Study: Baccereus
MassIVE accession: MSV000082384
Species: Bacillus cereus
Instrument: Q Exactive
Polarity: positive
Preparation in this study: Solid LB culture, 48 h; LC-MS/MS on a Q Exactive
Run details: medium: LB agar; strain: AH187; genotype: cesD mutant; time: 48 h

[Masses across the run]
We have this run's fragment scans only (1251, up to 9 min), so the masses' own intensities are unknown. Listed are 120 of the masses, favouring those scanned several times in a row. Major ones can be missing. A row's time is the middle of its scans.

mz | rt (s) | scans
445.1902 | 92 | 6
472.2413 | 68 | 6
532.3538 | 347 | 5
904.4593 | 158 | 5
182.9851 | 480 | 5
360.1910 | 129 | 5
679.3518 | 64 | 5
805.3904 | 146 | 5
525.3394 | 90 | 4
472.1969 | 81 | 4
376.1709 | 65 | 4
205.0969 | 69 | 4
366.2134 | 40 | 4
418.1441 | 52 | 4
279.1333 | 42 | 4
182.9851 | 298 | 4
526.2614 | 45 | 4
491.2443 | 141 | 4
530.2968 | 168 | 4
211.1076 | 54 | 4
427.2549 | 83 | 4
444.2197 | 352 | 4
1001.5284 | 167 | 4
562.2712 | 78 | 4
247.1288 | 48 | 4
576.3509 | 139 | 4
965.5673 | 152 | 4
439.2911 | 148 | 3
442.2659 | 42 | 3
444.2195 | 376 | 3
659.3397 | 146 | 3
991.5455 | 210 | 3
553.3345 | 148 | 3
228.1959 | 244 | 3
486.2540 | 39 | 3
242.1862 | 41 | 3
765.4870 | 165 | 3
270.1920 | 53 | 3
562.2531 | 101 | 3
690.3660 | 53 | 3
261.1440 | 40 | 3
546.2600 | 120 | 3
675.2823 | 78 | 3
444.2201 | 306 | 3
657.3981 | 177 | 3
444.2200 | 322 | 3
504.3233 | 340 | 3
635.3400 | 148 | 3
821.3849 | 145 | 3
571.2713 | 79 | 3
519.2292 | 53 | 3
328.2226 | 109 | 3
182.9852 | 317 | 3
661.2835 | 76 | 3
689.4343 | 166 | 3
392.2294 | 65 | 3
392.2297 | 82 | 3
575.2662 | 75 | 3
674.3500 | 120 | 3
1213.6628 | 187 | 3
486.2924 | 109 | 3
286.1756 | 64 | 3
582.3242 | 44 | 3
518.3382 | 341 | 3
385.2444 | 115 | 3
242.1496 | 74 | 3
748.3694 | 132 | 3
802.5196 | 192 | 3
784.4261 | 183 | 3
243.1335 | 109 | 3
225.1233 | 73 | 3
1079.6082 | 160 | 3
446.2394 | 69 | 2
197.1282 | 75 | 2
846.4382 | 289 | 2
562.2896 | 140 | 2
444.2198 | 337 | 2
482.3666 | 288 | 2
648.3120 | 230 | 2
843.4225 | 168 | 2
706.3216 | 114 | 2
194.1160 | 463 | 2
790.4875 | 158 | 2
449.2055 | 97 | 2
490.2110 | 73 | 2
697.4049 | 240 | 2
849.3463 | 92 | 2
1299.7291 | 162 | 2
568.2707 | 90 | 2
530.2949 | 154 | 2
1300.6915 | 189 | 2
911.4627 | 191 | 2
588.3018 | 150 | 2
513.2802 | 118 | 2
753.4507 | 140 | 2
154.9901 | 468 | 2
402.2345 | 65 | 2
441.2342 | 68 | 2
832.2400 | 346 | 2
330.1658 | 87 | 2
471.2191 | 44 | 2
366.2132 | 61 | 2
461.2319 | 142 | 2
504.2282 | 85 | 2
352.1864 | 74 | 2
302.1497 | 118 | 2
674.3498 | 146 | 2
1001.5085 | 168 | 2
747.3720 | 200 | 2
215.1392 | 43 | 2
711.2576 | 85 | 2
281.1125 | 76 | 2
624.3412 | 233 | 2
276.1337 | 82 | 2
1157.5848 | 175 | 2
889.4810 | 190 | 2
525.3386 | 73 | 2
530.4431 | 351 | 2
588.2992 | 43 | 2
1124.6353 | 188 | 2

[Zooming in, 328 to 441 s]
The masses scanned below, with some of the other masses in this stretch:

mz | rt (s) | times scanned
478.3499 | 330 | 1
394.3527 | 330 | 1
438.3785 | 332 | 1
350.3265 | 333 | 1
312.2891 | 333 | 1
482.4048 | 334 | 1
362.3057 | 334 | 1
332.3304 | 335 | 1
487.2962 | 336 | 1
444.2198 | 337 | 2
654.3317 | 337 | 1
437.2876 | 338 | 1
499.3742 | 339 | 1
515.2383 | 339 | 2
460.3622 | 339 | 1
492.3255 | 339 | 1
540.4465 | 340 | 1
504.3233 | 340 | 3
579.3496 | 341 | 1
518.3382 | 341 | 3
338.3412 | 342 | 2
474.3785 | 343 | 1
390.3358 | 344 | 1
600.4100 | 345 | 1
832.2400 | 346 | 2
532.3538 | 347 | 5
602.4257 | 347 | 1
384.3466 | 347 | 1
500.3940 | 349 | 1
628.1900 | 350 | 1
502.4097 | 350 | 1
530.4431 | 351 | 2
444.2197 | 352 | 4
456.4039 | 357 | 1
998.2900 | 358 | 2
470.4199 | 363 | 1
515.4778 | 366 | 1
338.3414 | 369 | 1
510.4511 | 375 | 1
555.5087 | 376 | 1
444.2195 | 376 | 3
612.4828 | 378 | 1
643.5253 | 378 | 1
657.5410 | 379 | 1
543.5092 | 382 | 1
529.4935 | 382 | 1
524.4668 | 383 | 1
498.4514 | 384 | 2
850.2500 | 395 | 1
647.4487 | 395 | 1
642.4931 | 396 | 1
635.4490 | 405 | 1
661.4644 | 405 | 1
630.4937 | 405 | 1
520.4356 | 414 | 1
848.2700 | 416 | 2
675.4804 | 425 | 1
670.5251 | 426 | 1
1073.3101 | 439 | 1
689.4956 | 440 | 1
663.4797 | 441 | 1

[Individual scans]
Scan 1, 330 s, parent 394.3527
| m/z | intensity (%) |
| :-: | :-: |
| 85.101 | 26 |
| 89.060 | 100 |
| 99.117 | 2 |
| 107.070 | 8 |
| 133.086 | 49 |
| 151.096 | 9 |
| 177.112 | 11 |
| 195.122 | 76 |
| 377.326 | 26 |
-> Ion C21H48NO5+, likely [M+NH4]+ of C21H44O5; structure open. Confidence 0.96. Likely class: Organooxygen compounds.
Peak formulas, by exact mass: 377.326 = C21H45O5+ | 195.122 = C8H19O5+ | 151.096 = C6H15O4+ | 107.070 = C4H11O3+ | 85.101 = C6H13+
Possible structures for C21H44O5 [M+NH4]+ (probability): 2-[2-[2-(2-tridecoxyethoxy)ethoxy]ethoxy]ethanol, CCCCCCCCCCCCCOCCOCCOCCOCCO: 0.13 | 2-[2-[2-(2-tridecan-7-yloxyethoxy)ethoxy]ethoxy]ethanol, CCCCCCC(CCCCCC)OCCOCCOCCOCCO: 0.06 | CCCCCCCCCCCC(C)OCCOCCOCCOCCO (in silico): 0.04 | not listed: 0.77

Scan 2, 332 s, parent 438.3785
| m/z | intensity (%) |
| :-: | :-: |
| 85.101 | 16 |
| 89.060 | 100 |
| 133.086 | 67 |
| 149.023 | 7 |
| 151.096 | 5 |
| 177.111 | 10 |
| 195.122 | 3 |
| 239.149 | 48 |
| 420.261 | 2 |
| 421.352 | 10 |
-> Ion C23H52NO6+, likely [M+NH4]+ of C23H48O6; structure open. Confidence 0.97. Likely class: Organooxygen compounds.
Peak formulas, by exact mass: 421.352 = C23H49O6+ | 239.149 = C10H23O6+ | 151.096 = C6H15O4+ | 85.101 = C6H13+

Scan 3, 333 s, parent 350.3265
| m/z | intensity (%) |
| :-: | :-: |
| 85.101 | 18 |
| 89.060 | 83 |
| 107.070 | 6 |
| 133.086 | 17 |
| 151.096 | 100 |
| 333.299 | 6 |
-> Ion C19H44NO4+, likely [M+NH4]+ of C19H40O4; structure open. Confidence 0.94. Likely class: Organooxygen compounds.
Peak formulas, by exact mass: 333.299 = C19H41O4+ | 151.096 = C6H15O4+ | 107.070 = C4H11O3+ | 85.101 = C6H13+
Possible structures for C19H40O4 [M+NH4]+ (probability): 2-[2-(2-tridecoxyethoxy)ethoxy]ethanol, CCCCCCCCCCCCCOCCOCCOCCO: 0.50 | 2-[2-(2-tridecan-2-yloxyethoxy)ethoxy]ethanol, CCCCCCCCCCCC(C)OCCOCCOCCO: 0.09 | not listed: 0.41

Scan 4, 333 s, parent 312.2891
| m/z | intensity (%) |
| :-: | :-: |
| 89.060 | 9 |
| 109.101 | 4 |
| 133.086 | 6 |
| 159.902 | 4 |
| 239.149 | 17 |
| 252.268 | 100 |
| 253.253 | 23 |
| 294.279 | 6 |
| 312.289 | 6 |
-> The ion is C19H38NO2+. Confidence 1.00.
Peak formulas, by exact mass: 312.289 = precursor | 294.279 = C19H36NO+ | 253.253 = C17H33O+ | 252.268 = C17H34N+ | 109.101 = C8H13+

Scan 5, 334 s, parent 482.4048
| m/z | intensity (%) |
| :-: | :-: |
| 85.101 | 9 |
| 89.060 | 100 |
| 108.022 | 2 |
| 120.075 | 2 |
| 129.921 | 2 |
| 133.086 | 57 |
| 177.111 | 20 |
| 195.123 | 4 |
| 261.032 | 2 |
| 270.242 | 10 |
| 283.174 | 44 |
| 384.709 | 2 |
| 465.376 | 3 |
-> Ion C25H56NO7+, likely [M+NH4]+ of C25H52O7; structure open. Confidence 0.92. Likely class: Organooxygen compounds.
Peak formulas, by exact mass: 283.174 = C12H27O7+ | 85.101 = C6H13+
Possible structures for C25H52O7 [M+NH4]+ (probability): CCCCCCCCCCCCCOCCOCCOCCOCCOCCOCCO: 0.28 | CCCCCCCCCCCC(C)OCCOCCOCCOCCOCCOCCO (in silico): 0.06 | not listed: 0.66

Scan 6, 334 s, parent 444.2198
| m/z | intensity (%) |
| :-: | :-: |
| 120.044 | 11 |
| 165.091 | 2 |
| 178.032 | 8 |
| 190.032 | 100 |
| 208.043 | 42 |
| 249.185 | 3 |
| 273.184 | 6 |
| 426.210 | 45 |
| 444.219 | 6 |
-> Ion C25H34NO4S+, likely [M+H]+ of C25H33NO4S; structure open. Confidence 0.97.
Peak formulas, by exact mass: 444.219 = precursor | 426.210 = C25H32NO3S+ | 273.184 = C18H25O2+ | 208.043 = C10H10NO2S+ | 190.032 = C10H8NOS+ | 178.032 = C9H8NOS+ | 120.044 = C7H6NO+

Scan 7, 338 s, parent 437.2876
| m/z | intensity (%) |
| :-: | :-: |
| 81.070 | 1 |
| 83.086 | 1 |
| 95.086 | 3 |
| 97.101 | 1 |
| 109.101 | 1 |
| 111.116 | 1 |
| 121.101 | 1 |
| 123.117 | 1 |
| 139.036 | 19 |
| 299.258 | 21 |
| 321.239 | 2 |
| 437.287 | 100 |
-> Formula candidates: C23H42NaO6+ 0.27. Low-mass fragments fit 95.086 C7H11+.

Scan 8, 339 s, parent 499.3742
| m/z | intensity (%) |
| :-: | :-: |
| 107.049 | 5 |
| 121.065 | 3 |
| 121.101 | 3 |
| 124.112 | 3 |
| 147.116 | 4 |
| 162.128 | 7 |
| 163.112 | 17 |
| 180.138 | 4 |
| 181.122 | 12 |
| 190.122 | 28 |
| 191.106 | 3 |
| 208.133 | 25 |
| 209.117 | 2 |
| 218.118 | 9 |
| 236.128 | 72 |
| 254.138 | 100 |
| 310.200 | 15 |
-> Ion formula probably C27H51N2O6+. Confidence 0.61.
Peak formulas, by exact mass: 310.200 = C17H28NO4+ | 254.138 = C13H20NO4+ | 236.128 = C13H18NO3+ | 218.118 = C13H16NO2+ | 208.133 = C12H18NO2+ | 190.122 = C12H16NO+ | 181.122 = C11H17O2+ | 163.112 = C11H15O+ | 162.128 = C11H16N+ | 107.049 = C7H7O+

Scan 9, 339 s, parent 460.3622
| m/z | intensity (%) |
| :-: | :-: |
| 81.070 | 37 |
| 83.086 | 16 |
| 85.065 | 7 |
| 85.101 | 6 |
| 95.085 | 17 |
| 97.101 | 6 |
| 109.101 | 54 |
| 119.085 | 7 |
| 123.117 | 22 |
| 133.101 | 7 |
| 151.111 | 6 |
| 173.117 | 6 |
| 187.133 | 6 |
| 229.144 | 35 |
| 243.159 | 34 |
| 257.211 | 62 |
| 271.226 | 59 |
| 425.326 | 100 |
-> Ion formula probably C25H50NO6+.
Peak formulas, by exact mass: 425.326 = C25H45O5+ | 271.226 = C16H31O3+ | 257.211 = C15H29O3+ | 243.159 = C13H23O4+ | 229.144 = C12H21O4+ | 187.133 = C10H19O3+ | 173.117 = C9H17O3+ | 151.111 = C10H15O+ | 133.101 = C10H13+ | 123.117 = C9H15+ | 119.085 = C9H11+ | 109.101 = C8H13+ | 97.101 = C7H13+ | 95.085 = C7H11+ | 85.101 = C6H13+ | 85.065 = C5H9O+ | 83.086 = C6H11+ | 81.070 = C6H9+

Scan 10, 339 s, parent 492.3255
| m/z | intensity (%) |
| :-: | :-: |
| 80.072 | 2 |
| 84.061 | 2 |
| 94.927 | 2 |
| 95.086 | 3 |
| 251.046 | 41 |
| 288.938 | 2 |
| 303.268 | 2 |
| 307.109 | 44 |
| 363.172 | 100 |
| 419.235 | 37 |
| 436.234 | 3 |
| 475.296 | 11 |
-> [M+NH4]+ of C28H43O4P; best candidate, uncertain: bis(2,4-ditert-butylphenyl) hydrogen phosphate, CC(C)(C)c1ccc(OP(=O)(O)Oc2ccc(C(C)(C)C)cc2C(C)(C)C)c(C(C)(C)C)c1. Confidence 0.63. Likely class: Organic phosphoric acids and derivatives.
Peak formulas, by exact mass: 475.296 = C28H44O4P+ | 419.235 = C24H36O4P+ | 363.172 = C20H28O4P+ | 307.109 = C16H20O4P+ | 251.046 = C12H12O4P+
Possible structures for C28H43O4P [M+NH4]+ (probability): bis(2,4-ditert-butylphenyl) hydrogen phosphate, CC(C)(C)c1ccc(OP(=O)(O)Oc2ccc(C(C)(C)C)cc2C(C)(C)C)c(C(C)(C)C)c1: 0.63 | bis(2,6-ditert-butylphenyl) hydrogen phosphate, CC(C)(C)c1cccc(C(C)(C)C)c1OP(=O)(O)Oc1c(C(C)(C)C)cccc1C(C)(C)C: 0.04 | bis(3,5-ditert-butylphenyl) hydrogen phosphate, CC(C)(C)c1cc(OP(=O)(O)Oc2cc(C(C)(C)C)cc(C(C)(C)C)c2)cc(C(C)(C)C)c1: 0.03 | not listed: 0.30

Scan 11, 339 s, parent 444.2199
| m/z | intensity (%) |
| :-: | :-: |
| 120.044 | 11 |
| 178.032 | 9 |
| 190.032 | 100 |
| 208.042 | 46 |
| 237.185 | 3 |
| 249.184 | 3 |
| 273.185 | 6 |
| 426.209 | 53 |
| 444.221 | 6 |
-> Ion C25H34NO4S+, likely [M+H]+ of C25H33NO4S; structure open. Confidence 0.97.
Peak formulas, by exact mass: 444.221 = precursor | 426.209 = C25H32NO3S+ | 273.185 = C18H25O2+ | 208.042 = C10H10NO2S+ | 190.032 = C10H8NOS+ | 178.032 = C9H8NOS+ | 120.044 = C7H6NO+

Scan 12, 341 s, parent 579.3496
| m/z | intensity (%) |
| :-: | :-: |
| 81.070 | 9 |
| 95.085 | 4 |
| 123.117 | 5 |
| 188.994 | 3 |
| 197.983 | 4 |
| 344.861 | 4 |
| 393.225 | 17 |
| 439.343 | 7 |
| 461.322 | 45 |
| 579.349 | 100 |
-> Formula candidates: C30H52NaO9+ 0.21. Low-mass fragments fit 123.117 C9H15+, 95.085 C7H11+, 81.070 C6H9+.

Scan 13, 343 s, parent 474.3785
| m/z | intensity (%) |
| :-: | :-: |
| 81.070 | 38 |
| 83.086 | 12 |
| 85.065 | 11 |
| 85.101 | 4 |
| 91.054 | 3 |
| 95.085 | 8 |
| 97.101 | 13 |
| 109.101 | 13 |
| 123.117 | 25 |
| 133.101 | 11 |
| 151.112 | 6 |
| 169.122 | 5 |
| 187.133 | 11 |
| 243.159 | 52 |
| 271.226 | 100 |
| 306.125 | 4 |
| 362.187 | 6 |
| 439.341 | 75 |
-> Ion formula probably C26H52NO6+. Confidence 0.86.
Peak formulas, by exact mass: 439.341 = C26H47O5+ | 271.226 = C16H31O3+ | 243.159 = C13H23O4+ | 187.133 = C10H19O3+ | 169.122 = C10H17O2+ | 151.112 = C10H15O+ | 133.101 = C10H13+ | 123.117 = C9H15+ | 109.101 = C8H13+ | 97.101 = C7H13+ | 95.085 = C7H11+ | 85.101 = C6H13+ | 85.065 = C5H9O+ | 83.086 = C6H11+ | 81.070 = C6H9+

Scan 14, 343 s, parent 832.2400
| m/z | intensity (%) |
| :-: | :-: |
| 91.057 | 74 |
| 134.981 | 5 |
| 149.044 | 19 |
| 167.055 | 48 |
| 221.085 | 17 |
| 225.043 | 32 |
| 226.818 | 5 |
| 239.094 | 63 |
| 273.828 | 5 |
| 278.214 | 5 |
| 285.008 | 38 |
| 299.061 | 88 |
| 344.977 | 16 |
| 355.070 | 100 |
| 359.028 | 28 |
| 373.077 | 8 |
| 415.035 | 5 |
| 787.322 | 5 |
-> Likely siloxane background ion. Confidence 0.95.

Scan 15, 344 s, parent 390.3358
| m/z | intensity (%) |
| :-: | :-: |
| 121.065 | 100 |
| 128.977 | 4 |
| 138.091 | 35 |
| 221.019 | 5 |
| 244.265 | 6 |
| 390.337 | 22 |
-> Ion C25H44NO2+, likely [M+H]+ of C25H43NO2; structure open. Confidence 0.81.
Peak formulas, by exact mass: 390.337 = precursor | 138.091 = C8H12NO+ | 121.065 = C8H9O+

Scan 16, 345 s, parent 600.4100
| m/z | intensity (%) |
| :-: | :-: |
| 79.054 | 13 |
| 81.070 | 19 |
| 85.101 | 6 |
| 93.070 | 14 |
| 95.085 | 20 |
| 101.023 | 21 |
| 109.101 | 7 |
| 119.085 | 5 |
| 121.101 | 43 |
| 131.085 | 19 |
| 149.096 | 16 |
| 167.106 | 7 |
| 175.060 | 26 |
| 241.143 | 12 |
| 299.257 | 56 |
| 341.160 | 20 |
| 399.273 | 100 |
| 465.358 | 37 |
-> Formula candidates: C32H58NO9+ 0.54. The first would be C32H54O9 as [M+NH4]+. Under C32H58NO9+: fragments: 465.358 C28H49O5+, 399.273 C22H39O6+, 341.160 C17H25O7+, 299.257 C18H35O3+, 241.143 C13H21O4+, 175.060 C7H11O5+, 167.106 C10H15O2+, 149.096 C10H13O+, 131.085 C10H11+, 121.101 C9H13+, 119.085 C9H11+, 109.101 C8H13+, 101.023 C4H5O3+, 95.085 C7H11+, 93.070 C7H9+, 85.101 C6H13+, 81.070 C6H9+, 79.054 C6H7+.

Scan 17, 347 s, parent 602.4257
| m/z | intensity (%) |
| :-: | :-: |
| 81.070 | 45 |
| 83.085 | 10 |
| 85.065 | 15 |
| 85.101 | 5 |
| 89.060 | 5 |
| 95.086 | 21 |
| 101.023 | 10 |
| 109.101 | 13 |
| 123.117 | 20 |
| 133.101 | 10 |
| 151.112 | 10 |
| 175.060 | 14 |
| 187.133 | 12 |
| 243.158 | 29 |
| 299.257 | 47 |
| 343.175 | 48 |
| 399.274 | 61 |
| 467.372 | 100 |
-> Ion formula probably C32H60NO9+. Confidence 0.59.
Peak formulas, by exact mass: 467.372 = C28H51O5+ | 399.274 = C22H39O6+ | 343.175 = C17H27O7+ | 299.257 = C18H35O3+ | 243.158 = C13H23O4+ | 187.133 = C10H19O3+ | 175.060 = C7H11O5+ | 151.112 = C10H15O+ | 133.101 = C10H13+ | 123.117 = C9H15+ | 109.101 = C8H13+ | 101.023 = C4H5O3+ | 95.086 = C7H11+ | 85.101 = C6H13+ | 85.065 = C5H9O+ | 83.085 = C6H11+ | 81.070 = C6H9+

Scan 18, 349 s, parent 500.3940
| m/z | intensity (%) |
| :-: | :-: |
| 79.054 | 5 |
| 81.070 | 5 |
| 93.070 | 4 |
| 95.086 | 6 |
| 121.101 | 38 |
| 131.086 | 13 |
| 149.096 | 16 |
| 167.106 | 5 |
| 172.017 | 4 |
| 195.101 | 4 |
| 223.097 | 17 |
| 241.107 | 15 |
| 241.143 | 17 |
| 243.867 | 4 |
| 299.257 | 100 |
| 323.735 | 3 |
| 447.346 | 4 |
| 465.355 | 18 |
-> Ion formula probably C28H54NO6+. Confidence 0.68.
Peak formulas, by exact mass: 465.355 = C28H49O5+ | 299.257 = C18H35O3+ | 241.143 = C13H21O4+ | 241.107 = C12H17O5+ | 223.097 = C12H15O4+ | 167.106 = C10H15O2+ | 149.096 = C10H13O+ | 131.086 = C10H11+ | 121.101 = C9H13+ | 95.086 = C7H11+ | 81.070 = C6H9+ | 79.054 = C6H7+

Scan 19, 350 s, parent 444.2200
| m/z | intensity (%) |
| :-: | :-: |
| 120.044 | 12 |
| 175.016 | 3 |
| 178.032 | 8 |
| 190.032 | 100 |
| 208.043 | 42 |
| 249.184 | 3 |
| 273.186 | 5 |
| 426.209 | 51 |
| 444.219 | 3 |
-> Ion C25H34NO4S+, likely [M+H]+ of C25H33NO4S; structure open. Confidence 0.97.
Peak formulas, by exact mass: 444.219 = precursor | 426.209 = C25H32NO3S+ | 273.186 = C18H25O2+ | 208.043 = C10H10NO2S+ | 190.032 = C10H8NOS+ | 178.032 = C9H8NOS+ | 120.044 = C7H6NO+

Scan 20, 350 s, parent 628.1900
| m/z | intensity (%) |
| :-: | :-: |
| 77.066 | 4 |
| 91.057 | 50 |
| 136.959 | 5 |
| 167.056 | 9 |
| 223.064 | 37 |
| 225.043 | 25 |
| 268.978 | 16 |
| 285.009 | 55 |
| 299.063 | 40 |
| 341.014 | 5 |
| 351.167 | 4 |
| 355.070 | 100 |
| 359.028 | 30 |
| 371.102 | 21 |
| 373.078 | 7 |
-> Likely siloxane background ion. Confidence 0.95.

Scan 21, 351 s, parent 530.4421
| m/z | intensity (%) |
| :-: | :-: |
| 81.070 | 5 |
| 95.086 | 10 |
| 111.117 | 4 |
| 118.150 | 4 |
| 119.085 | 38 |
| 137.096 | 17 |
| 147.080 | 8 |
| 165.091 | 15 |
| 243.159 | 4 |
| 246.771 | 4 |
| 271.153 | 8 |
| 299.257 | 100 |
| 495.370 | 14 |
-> Formula candidates: C30H60NO6+ 0.87. Under C30H60NO6+: peaks explained: 299.257 C18H35O3+, 271.153 C14H23O5+, 243.159 C13H23O4+, 165.091 C10H13O2+, 147.080 C10H11O+, 137.096 C9H13O+, 119.085 C9H11+, 111.117 C8H15+, 95.086 C7H11+, 81.070 C6H9+.

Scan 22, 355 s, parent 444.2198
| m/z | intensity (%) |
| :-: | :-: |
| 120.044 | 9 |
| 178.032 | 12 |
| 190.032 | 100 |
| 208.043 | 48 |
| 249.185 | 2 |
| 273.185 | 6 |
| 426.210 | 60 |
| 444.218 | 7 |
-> Ion C25H34NO4S+, likely [M+H]+ of C25H33NO4S; structure open. Confidence 0.97.
Peak formulas, by exact mass: 444.218 = precursor | 426.210 = C25H32NO3S+ | 273.185 = C18H25O2+ | 208.043 = C10H10NO2S+ | 190.032 = C10H8NOS+ | 178.032 = C9H8NOS+ | 120.044 = C7H6NO+

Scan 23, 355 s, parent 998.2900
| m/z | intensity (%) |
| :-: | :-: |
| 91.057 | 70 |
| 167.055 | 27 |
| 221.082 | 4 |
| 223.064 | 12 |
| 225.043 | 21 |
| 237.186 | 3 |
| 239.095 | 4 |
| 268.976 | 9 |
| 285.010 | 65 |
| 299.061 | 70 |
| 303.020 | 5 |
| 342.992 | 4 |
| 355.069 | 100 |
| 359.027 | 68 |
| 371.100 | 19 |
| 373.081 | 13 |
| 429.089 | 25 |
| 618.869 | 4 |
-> Likely siloxane background ion. Confidence 0.95.

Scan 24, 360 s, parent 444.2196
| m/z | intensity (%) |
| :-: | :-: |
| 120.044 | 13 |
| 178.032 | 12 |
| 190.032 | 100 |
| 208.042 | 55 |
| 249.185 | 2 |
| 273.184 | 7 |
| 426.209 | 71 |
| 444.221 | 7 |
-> Ion C25H34NO4S+, likely [M+H]+ of C25H33NO4S; structure open. Confidence 0.97.
Peak formulas, by exact mass: 444.221 = precursor | 426.209 = C25H32NO3S+ | 273.184 = C18H25O2+ | 208.042 = C10H10NO2S+ | 190.032 = C10H8NOS+ | 178.032 = C9H8NOS+ | 120.044 = C7H6NO+

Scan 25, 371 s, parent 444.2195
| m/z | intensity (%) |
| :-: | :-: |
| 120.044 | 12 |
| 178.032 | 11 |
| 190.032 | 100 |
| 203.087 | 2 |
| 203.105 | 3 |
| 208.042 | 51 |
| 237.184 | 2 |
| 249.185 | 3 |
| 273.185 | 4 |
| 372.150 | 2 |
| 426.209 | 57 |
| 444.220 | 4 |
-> Ion C25H34NO4S+, likely [M+H]+ of C25H33NO4S; structure open. Confidence 0.97.
Peak formulas, by exact mass: 444.220 = precursor | 426.209 = C25H32NO3S+ | 273.185 = C18H25O2+ | 208.042 = C10H10NO2S+ | 190.032 = C10H8NOS+ | 178.032 = C9H8NOS+ | 120.044 = C7H6NO+

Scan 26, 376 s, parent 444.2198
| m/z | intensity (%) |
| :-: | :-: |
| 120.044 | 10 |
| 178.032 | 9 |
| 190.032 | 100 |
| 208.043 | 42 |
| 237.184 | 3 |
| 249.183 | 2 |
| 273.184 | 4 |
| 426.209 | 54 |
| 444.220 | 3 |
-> Ion C25H34NO4S+, likely [M+H]+ of C25H33NO4S; structure open. Confidence 0.97.
Peak formulas, by exact mass: 444.220 = precursor | 426.209 = C25H32NO3S+ | 208.043 = C10H10NO2S+ | 190.032 = C10H8NOS+ | 178.032 = C9H8NOS+ | 120.044 = C7H6NO+

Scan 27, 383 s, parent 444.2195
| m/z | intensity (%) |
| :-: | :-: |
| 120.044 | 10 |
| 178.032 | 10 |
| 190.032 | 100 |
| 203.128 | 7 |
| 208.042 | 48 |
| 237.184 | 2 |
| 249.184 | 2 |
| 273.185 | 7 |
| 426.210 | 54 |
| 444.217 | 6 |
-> Ion C25H34NO4S+, likely [M+H]+ of C25H33NO4S; structure open. Confidence 0.97.
Peak formulas, by exact mass: 444.217 = precursor | 426.210 = C25H32NO3S+ | 273.185 = C18H25O2+ | 208.042 = C10H10NO2S+ | 203.128 = C10H19O4+ | 190.032 = C10H8NOS+ | 178.032 = C9H8NOS+ | 120.044 = C7H6NO+

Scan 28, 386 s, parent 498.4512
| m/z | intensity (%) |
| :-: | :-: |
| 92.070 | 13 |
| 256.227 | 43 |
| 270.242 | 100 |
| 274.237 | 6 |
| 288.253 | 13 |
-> The ion is C30H60NO4+. Confidence 1.00. Likely class: Fatty Acyls.
Peak formulas, by exact mass: 288.253 = C16H34NO3+ | 274.237 = C15H32NO3+ | 270.242 = C16H32NO2+ | 256.227 = C15H30NO2+ | 92.070 = C3H10NO2+

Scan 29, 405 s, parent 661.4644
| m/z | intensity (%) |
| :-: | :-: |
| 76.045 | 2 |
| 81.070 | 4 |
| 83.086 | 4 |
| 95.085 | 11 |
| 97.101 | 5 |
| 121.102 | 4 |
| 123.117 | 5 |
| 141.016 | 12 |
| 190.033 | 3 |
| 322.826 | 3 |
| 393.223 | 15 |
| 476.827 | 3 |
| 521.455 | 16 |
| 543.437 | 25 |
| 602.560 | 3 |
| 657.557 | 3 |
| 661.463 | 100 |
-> Ion formula probably C37H66NaO8+.
Peak formulas, by exact mass: 661.463 = precursor | 393.223 = C20H34NaO6+ | 141.016 = C4H6NaO4+ | 123.117 = C9H15+ | 121.102 = C9H13+ | 97.101 = C7H13+ | 95.085 = C7H11+ | 83.086 = C6H11+ | 81.070 = C6H9+

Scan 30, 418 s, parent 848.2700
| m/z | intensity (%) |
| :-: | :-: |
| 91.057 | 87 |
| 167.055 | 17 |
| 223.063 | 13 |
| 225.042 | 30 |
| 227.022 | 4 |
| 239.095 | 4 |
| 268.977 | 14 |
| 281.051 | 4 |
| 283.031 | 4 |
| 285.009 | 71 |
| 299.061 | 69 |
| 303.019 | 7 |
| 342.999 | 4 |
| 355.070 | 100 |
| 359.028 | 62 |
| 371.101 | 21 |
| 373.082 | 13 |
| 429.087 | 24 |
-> Likely siloxane background ion. Confidence 0.95.

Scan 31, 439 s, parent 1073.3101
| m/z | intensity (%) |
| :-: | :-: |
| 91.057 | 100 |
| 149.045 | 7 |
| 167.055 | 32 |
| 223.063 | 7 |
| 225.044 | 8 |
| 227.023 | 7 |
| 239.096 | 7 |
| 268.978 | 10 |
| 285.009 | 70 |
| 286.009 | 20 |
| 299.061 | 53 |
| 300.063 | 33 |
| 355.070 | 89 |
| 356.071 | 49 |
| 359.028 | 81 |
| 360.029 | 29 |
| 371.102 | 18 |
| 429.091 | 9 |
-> Likely siloxane background ion. Confidence 0.95.

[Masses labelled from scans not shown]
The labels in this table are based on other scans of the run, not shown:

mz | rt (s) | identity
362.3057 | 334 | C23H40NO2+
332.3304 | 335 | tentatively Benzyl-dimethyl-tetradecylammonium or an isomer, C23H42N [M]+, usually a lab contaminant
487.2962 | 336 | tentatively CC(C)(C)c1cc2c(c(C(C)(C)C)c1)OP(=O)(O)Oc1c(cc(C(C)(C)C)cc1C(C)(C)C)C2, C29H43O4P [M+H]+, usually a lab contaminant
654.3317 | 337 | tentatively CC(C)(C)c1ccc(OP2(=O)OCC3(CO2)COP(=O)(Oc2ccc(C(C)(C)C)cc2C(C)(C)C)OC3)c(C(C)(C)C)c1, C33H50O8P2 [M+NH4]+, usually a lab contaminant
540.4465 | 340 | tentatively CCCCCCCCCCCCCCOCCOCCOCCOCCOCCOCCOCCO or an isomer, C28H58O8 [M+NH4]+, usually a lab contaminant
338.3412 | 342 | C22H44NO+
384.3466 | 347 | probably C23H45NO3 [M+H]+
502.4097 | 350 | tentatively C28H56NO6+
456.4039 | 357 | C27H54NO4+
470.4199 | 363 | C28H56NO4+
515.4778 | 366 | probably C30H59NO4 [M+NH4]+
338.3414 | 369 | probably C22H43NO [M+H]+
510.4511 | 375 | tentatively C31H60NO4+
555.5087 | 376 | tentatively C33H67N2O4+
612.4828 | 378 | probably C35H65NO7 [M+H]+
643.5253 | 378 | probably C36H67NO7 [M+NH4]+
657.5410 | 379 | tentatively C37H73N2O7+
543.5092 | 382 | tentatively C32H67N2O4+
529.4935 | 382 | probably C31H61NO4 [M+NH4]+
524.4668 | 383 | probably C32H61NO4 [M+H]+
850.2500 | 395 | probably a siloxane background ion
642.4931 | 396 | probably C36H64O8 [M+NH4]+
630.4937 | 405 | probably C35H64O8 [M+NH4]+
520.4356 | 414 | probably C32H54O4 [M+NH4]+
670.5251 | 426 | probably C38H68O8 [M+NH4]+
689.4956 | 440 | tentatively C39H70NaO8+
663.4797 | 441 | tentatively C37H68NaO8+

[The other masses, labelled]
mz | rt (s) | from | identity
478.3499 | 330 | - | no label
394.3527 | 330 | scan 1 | probably C21H44O5 [M+NH4]+
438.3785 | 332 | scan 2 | probably C23H48O6 [M+NH4]+
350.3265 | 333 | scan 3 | probably C19H40O4 [M+NH4]+
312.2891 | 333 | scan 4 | C19H38NO2+
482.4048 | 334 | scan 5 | probably C25H52O7 [M+NH4]+
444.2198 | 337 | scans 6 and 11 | probably C25H33NO4S [M+H]+
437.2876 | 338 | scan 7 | no label
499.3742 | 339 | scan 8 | tentatively C27H51N2O6+
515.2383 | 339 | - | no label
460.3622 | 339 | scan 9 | tentatively C25H50NO6+
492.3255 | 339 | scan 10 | tentatively bis(2,4-ditert-butylphenyl) hydrogen phosphate, C28H43O4P [M+NH4]+, usually a lab contaminant
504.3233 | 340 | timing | probably [M+NH4]+ of the molecule that gives 487.2962 (C29H43O4P), usually a lab contaminant
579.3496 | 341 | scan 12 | no label
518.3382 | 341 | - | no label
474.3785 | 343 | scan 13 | tentatively C26H52NO6+
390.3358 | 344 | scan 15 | probably C25H43NO2 [M+H]+
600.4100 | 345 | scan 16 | no label
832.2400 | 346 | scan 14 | probably a siloxane background ion
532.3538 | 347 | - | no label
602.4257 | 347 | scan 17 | tentatively C32H60NO9+
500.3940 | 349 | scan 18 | tentatively C28H54NO6+
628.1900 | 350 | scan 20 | probably a siloxane background ion
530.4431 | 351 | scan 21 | no label
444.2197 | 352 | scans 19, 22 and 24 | probably C25H33NO4S [M+H]+
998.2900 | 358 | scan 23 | probably a siloxane background ion
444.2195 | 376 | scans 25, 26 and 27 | probably C25H33NO4S [M+H]+
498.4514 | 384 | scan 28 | C30H60NO4+
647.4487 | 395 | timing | probably [M+Na]+ of the molecule that gives 642.4931 (C36H64O8)
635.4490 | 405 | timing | probably [M+Na]+ of the molecule that gives 630.4937 (C35H64O8)
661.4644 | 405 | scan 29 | tentatively C37H66NaO8+
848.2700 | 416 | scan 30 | probably a siloxane background ion
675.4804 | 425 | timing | probably [M+Na]+ of the molecule that gives 670.5251 (C38H68O8)
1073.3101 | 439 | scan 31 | probably a siloxane background ion

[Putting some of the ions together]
- At 336 s, 2 masses probably come from one molecule, tentatively CC(C)(C)c1cc2c(c(C(C)(C)C)c1)OP(=O)(O)Oc1c(cc(C(C)(C)C)cc1C(C)(C)C)C2 (C29H43O4P), usually a lab contaminant: 487.2962 [M+H]+ and 504.3233 [M+NH4]+.
- At 396 s, 2 masses probably come from one molecule, C36H64O8: 642.4931 [M+NH4]+ and 647.4487 [M+Na]+.
- At 405 s, 2 masses probably come from one molecule, C35H64O8: 630.4937 [M+NH4]+ and 635.4490 [M+Na]+.
- At 426 s, 2 masses probably come from one molecule, C38H68O8: 670.5251 [M+NH4]+ and 675.4804 [M+Na]+.